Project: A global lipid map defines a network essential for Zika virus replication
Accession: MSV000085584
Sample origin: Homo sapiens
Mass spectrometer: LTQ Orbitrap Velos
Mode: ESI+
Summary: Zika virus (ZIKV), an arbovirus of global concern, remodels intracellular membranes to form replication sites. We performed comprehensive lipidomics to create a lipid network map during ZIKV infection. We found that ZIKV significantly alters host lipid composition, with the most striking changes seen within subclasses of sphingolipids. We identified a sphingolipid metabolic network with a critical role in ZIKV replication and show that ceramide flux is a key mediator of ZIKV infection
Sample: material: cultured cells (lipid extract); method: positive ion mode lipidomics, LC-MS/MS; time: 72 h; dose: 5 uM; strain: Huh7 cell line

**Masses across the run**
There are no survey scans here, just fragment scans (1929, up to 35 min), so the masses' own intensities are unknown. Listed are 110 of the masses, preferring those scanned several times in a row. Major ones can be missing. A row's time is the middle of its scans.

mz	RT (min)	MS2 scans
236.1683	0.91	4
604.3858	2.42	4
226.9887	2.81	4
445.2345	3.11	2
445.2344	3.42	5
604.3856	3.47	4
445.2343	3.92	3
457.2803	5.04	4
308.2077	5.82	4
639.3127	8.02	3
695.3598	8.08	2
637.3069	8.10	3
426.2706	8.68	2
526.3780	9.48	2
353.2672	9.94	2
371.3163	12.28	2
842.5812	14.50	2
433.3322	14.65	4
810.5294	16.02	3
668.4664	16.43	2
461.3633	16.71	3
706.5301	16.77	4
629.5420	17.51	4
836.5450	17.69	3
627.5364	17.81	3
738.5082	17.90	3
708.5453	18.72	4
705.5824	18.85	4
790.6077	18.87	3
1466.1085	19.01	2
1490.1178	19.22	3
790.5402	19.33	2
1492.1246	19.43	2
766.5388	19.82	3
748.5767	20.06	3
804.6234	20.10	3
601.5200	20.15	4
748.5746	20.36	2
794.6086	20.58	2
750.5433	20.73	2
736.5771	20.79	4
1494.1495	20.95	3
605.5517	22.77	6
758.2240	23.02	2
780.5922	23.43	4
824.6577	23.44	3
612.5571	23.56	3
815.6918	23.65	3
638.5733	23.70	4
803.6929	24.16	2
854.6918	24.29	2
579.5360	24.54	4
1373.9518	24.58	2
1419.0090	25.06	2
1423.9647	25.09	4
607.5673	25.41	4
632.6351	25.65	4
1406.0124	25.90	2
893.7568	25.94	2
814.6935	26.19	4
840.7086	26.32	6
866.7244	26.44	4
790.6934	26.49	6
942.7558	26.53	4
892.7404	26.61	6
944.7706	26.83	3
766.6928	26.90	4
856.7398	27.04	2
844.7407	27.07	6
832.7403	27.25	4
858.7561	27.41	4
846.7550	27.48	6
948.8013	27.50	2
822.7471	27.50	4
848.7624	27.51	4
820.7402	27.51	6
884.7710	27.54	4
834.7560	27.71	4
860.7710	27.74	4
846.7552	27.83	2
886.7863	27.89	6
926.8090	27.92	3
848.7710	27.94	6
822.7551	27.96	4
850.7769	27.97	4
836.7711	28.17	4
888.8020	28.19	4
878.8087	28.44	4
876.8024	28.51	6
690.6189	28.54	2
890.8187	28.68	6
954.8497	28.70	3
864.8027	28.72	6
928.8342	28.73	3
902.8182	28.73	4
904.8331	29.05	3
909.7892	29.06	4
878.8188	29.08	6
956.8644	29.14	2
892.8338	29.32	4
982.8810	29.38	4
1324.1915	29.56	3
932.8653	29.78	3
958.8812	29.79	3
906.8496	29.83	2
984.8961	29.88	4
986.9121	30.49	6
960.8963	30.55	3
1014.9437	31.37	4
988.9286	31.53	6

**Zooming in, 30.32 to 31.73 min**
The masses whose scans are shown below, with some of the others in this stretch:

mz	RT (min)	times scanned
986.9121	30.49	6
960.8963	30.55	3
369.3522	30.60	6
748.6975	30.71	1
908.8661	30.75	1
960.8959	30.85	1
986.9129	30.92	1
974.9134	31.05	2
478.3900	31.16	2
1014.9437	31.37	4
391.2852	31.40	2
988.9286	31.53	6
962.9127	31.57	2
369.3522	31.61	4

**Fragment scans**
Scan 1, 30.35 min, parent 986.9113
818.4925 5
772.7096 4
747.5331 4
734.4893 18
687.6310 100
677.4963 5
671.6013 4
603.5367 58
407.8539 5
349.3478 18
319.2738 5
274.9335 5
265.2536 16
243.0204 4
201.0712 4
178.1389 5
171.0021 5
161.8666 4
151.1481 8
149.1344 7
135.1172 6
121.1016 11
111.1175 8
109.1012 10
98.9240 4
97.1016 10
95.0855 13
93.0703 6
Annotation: [M+NH4]+ of TG 60:3, C63H116O6 (rule-based lipid annotation).
Fragment ions: 93.0703 C7H9+; 95.0855 C7H11+; 97.1016 C7H13+; 109.1012 C8H13+; 111.1175 C8H15+; 121.1016 C9H13+; 135.1172 C10H15+; 151.1481 C11H19+; 201.0712 C16H9+; 265.2536 C18H33O+; 349.3478 C24H45O+; 603.5367 C39H71O4+; 671.6013 C44H79O4+; 687.6310 C45H83O4+

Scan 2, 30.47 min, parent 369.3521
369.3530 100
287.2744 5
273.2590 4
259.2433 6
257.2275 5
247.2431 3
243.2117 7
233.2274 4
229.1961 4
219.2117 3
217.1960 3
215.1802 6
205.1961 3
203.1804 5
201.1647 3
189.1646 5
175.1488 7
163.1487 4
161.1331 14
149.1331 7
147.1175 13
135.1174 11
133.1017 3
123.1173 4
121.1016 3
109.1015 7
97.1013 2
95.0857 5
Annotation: Ion formula C27H45+; adduct and structure open. Estimated probability 1.00.
Fragment ions: 95.0857 C7H11+; 97.1013 C7H13+; 109.1015 C8H13+; 121.1016 C9H13+; 123.1173 C9H15+; 133.1017 C10H13+; 135.1174 C10H15+; 147.1175 C11H15+; 149.1331 C11H17+; 161.1331 C12H17+; 163.1487 C12H19+; 175.1488 C13H19+; 189.1646 C14H21+; 201.1647 C15H21+; 203.1804 C15H23+; 205.1961 C15H25+; 215.1802 C16H23+; 217.1960 C16H25+; 219.2117 C16H27+; 229.1961 C17H25+; 233.2274 C17H29+; 243.2117 C18H27+; 247.2431 C18H31+; 257.2275 C19H29+; 259.2433 C19H31+; 273.2590 C20H33+ (loss of C7H12); 287.2744 C21H35+ (loss of C6H10); 369.3530 C27H45+ precursor

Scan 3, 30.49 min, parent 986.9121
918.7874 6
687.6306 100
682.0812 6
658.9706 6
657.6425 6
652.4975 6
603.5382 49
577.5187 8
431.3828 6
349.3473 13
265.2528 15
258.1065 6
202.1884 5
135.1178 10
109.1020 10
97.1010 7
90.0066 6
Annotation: Lipid: TG 60:3 (C63H116O6, [M+NH4]+).
Fragment ions: 97.1010 C7H13+; 109.1020 C8H13+; 135.1178 C10H15+; 265.2528 C18H33O+; 349.3473 C24H45O+; 577.5187 C37H69O4+; 603.5382 C39H71O4+; 657.6425 C41H85O5+; 687.6306 C45H83O4+

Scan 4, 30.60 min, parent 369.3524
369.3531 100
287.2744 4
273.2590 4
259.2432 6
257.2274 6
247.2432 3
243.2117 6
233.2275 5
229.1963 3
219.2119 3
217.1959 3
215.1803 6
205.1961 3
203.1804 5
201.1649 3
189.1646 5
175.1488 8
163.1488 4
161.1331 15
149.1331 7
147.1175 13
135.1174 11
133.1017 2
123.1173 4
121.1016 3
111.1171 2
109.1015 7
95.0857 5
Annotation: Ion formula C27H45+; adduct and structure open. Estimated probability 1.00.
Fragment ions: 95.0857 C7H11+; 109.1015 C8H13+; 111.1171 C8H15+; 121.1016 C9H13+; 123.1173 C9H15+; 133.1017 C10H13+; 135.1174 C10H15+; 147.1175 C11H15+; 149.1331 C11H17+; 161.1331 C12H17+; 163.1488 C12H19+; 175.1488 C13H19+; 189.1646 C14H21+; 201.1649 C15H21+; 203.1804 C15H23+; 205.1961 C15H25+; 215.1803 C16H23+; 217.1959 C16H25+; 219.2119 C16H27+; 229.1963 C17H25+; 233.2275 C17H29+; 243.2117 C18H27+; 247.2432 C18H31+; 257.2274 C19H29+; 259.2432 C19H31+; 273.2590 C20H33+ (loss of C7H12); 287.2744 C21H35+ (loss of C6H10); 369.3531 C27H45+ precursor

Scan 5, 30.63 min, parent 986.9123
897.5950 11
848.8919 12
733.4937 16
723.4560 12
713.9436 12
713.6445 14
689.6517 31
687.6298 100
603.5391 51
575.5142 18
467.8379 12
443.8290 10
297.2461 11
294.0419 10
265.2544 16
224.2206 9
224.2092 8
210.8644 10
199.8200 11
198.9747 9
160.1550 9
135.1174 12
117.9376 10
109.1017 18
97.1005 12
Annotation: Level 3: TG 60:3 | C63H116O6 | [M+NH4]+.
Fragment ions: 97.1005 C7H13+; 109.1017 C8H13+; 135.1174 C10H15+; 265.2544 C18H33O+; 297.2461 C21H31N+•; 603.5391 C39H71O4+; 687.6298 C45H83O4+; 713.6445 C47H85O4+

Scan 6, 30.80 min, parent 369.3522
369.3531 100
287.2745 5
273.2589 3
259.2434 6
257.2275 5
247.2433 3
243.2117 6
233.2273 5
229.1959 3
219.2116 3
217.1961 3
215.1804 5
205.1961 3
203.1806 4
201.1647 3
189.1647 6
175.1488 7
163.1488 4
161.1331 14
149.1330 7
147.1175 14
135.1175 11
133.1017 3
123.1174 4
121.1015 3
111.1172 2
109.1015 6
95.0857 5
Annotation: Ion formula C27H45+; adduct and structure open. Estimated probability 1.00. Likely class: Steroids and steroid derivatives.
Fragment ions: 95.0857 C7H11+; 109.1015 C8H13+; 111.1172 C8H15+; 121.1015 C9H13+; 123.1174 C9H15+; 133.1017 C10H13+; 135.1175 C10H15+; 147.1175 C11H15+; 149.1330 C11H17+; 161.1331 C12H17+; 163.1488 C12H19+; 175.1488 C13H19+; 189.1647 C14H21+; 201.1647 C15H21+; 203.1806 C15H23+; 205.1961 C15H25+; 215.1804 C16H23+; 217.1961 C16H25+; 219.2116 C16H27+; 229.1959 C17H25+; 233.2273 C17H29+; 243.2117 C18H27+; 247.2433 C18H31+; 257.2275 C19H29+; 259.2434 C19H31+; 273.2589 C20H33+ (loss of C7H12); 287.2745 C21H35+ (loss of C6H10); 369.3531 C27H45+ precursor

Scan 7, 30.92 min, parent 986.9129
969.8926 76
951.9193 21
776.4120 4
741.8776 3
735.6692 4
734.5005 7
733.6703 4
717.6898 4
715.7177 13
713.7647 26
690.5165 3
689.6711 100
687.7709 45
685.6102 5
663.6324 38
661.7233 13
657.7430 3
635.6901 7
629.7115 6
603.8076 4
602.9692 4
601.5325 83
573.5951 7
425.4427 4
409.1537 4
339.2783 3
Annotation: Ion formula C63H120NO6+; adduct and structure open. Estimated probability 0.98. Likely class: Glycerolipids.
Fragment ions: 661.7233 C46H93O+; 663.6324 C43H83O4+; 733.6703 C47H89O5+

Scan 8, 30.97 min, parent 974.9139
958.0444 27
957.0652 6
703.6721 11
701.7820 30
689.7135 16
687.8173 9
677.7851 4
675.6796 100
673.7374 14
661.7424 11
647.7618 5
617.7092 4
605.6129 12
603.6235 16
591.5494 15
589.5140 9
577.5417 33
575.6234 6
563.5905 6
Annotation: Ion formula probably C62H120NO6+.

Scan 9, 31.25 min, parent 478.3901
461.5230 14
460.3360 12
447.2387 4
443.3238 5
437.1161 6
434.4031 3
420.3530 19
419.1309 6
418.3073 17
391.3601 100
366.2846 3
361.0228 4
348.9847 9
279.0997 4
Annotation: Ion formula probably C29H52NO4+. Estimated probability 0.84.
Fragment ions: 391.3601 C26H47O2+ (loss of C3H5NO2); 418.3073 C26H42O4+•

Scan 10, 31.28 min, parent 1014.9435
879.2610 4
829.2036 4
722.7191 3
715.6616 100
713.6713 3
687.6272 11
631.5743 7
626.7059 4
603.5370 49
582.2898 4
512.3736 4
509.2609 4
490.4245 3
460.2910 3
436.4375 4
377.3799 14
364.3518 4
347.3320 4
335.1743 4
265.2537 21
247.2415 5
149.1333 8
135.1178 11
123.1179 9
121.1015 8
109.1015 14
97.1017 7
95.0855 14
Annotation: [M+NH4]+ of TG 62:3, C65H120O6 (rule-based lipid annotation). Sum composition; the individual chains are not resolved.
Fragment ions: 95.0855 C7H11+; 97.1017 C7H13+; 109.1015 C8H13+; 121.1015 C9H13+; 123.1179 C9H15+; 135.1178 C10H15+; 149.1333 C11H17+; 265.2537 C18H33O+; 377.3799 C26H49O+; 603.5370 C39H71O4+; 715.6616 C47H87O4+

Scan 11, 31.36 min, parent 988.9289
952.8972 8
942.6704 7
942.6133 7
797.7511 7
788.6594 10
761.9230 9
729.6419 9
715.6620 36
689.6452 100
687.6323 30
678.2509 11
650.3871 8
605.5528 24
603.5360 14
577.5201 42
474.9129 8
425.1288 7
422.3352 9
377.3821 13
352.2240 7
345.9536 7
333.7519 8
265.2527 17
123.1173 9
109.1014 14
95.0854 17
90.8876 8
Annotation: [M+NH4]+ of TG 60:2, C63H118O6 (rule-based lipid annotation).
Fragment ions: 95.0854 C7H11+; 109.1014 C8H13+; 123.1173 C9H15+; 265.2527 C18H33O+; 577.5201 C37H69O4+; 603.5360 C39H71O4+; 605.5528 C39H73O4+; 687.6323 C45H83O4+; 689.6452 C45H85O4+; 715.6620 C47H87O4+

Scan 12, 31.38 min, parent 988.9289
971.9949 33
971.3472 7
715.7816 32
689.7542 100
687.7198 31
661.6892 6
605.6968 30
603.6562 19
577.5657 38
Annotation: Likely formula C63H118O6 ([M+NH4]+, ion C63H122NO6+).

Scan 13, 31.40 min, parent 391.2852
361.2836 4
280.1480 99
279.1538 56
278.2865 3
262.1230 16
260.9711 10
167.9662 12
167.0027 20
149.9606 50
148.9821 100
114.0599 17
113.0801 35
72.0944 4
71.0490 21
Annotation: Ion formula probably C24H39O4+. Some main peaks are unassigned, so the spectrum may be mixed.

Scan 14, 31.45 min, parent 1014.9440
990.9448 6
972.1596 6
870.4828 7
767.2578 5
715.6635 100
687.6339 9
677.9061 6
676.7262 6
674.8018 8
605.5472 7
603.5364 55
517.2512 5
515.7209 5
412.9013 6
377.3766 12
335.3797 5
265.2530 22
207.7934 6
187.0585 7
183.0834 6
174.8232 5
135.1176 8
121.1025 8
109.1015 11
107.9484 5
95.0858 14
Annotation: Level 3: TG 62:3 | C65H120O6 | [M+NH4]+.
Fragment ions: 95.0858 C7H11+; 109.1015 C8H13+; 121.1025 C9H13+; 135.1176 C10H15+; 265.2530 C18H33O+; 603.5364 C39H71O4+; 687.6339 C45H83O4+; 715.6635 C47H87O4+

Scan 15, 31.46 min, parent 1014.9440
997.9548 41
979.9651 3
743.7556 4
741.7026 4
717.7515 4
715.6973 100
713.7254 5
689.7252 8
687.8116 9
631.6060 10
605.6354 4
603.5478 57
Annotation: Ion formula C65H124NO6+; adduct and structure open. A better scan would help confirm this. Estimated probability 0.97.
Fragment ions: 631.6060 C42H79O3+; 715.6973 C48H91O3+; 717.7515 C49H97O2+

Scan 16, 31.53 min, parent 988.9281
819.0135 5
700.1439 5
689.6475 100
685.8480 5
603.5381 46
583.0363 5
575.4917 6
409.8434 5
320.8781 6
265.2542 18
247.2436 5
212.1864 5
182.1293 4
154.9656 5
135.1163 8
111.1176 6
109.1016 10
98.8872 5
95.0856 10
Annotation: triacylglycerol; TG 60:2; C63H118O6; [M+NH4]+.
Fragment ions: 95.0856 C7H11+; 109.1016 C8H13+; 111.1176 C8H15+; 135.1163 C10H15+; 247.2436 C18H31+; 265.2542 C18H33O+; 603.5381 C39H71O4+; 689.6475 C45H85O4+

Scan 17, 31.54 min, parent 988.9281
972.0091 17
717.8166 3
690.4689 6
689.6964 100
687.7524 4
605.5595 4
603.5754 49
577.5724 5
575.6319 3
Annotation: Ion formula probably C63H122NO6+.

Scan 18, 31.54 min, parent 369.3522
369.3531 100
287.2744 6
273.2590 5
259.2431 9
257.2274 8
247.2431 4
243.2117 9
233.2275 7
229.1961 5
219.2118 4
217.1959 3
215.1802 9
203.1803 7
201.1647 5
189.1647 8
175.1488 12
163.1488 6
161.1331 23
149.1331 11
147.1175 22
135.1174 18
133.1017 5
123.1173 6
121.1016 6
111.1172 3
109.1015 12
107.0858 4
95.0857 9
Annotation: Ion formula C27H45+; adduct and structure open. Estimated probability 1.00. Likely class: Steroids and steroid derivatives.
Fragment ions: 95.0857 C7H11+; 107.0858 C8H11+; 109.1015 C8H13+; 111.1172 C8H15+; 121.1016 C9H13+; 123.1173 C9H15+; 133.1017 C10H13+; 135.1174 C10H15+; 147.1175 C11H15+; 149.1331 C11H17+; 161.1331 C12H17+; 163.1488 C12H19+; 175.1488 C13H19+; 189.1647 C14H21+; 201.1647 C15H21+; 203.1803 C15H23+; 215.1802 C16H23+; 217.1959 C16H25+; 219.2118 C16H27+; 229.1961 C17H25+; 233.2275 C17H29+; 243.2117 C18H27+; 247.2431 C18H31+; 257.2274 C19H29+; 259.2431 C19H31+; 273.2590 C20H33+ (loss of C7H12); 287.2744 C21H35+ (loss of C6H10); 369.3531 C27H45+ precursor

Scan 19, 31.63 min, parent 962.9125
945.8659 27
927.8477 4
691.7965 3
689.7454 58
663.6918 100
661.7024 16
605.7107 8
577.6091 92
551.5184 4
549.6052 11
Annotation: Ion formula probably C61H120NO6+. Estimated probability 0.78.

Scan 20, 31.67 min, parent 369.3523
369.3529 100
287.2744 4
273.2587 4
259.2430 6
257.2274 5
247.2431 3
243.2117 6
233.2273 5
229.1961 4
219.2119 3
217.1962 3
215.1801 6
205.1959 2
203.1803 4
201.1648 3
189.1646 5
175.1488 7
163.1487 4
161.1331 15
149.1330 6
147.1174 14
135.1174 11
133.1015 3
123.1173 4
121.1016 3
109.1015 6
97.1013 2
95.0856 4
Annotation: Ion formula C27H45+; adduct and structure open. Estimated probability 1.00.
Fragment ions: 95.0856 C7H11+; 97.1013 C7H13+; 109.1015 C8H13+; 121.1016 C9H13+; 123.1173 C9H15+; 133.1015 C10H13+; 135.1174 C10H15+; 147.1174 C11H15+; 149.1330 C11H17+; 161.1331 C12H17+; 163.1487 C12H19+; 175.1488 C13H19+; 189.1646 C14H21+; 201.1648 C15H21+; 203.1803 C15H23+; 205.1959 C15H25+; 215.1801 C16H23+; 217.1962 C16H25+; 219.2119 C16H27+; 229.1961 C17H25+; 233.2273 C17H29+; 243.2117 C18H27+; 247.2431 C18H31+; 257.2274 C19H29+; 259.2430 C19H31+; 273.2587 C20H33+ (loss of C7H12); 287.2744 C21H35+ (loss of C6H10); 369.3529 C27H45+ precursor

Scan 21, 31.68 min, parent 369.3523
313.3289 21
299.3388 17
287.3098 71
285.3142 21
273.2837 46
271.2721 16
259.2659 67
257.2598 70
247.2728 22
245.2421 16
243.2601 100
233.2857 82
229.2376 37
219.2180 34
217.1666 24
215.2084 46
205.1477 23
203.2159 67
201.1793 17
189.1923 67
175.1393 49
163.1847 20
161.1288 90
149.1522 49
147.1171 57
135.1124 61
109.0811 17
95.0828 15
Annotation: Ion formula C27H45+; adduct and structure open. A better scan would help confirm this. Some main peaks are unassigned, so the spectrum may be mixed.

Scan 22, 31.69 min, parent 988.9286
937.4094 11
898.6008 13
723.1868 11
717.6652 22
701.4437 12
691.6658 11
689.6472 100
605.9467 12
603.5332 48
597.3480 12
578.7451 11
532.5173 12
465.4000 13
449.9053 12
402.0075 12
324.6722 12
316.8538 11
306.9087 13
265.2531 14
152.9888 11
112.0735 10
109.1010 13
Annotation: Ion formula C63H122NO6+; adduct and structure open.

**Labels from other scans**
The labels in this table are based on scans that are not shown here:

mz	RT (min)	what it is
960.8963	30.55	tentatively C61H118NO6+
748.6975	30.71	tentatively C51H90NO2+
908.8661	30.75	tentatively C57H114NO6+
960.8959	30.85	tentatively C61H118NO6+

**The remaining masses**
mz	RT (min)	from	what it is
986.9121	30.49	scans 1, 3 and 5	TG 60:3, C63H116O6 [M+NH4]+
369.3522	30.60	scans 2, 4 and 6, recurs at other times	C27H45+ (perhaps background, or a peak's tail)
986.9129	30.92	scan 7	C63H120NO6+
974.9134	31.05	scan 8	tentatively C62H120NO6+
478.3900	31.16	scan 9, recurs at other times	tentatively C29H52NO4+ (perhaps background, or a peak's tail)
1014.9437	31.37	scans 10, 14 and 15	TG 62:3, C65H120O6 [M+NH4]+
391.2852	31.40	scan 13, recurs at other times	tentatively C24H39O4+ (the spectrum may be mixed) (perhaps background, or a peak's tail)
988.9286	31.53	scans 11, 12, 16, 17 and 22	TG 60:2, C63H118O6 [M+NH4]+
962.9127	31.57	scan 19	tentatively C61H120NO6+
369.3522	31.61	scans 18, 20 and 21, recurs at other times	C27H45+ (perhaps background, or a peak's tail)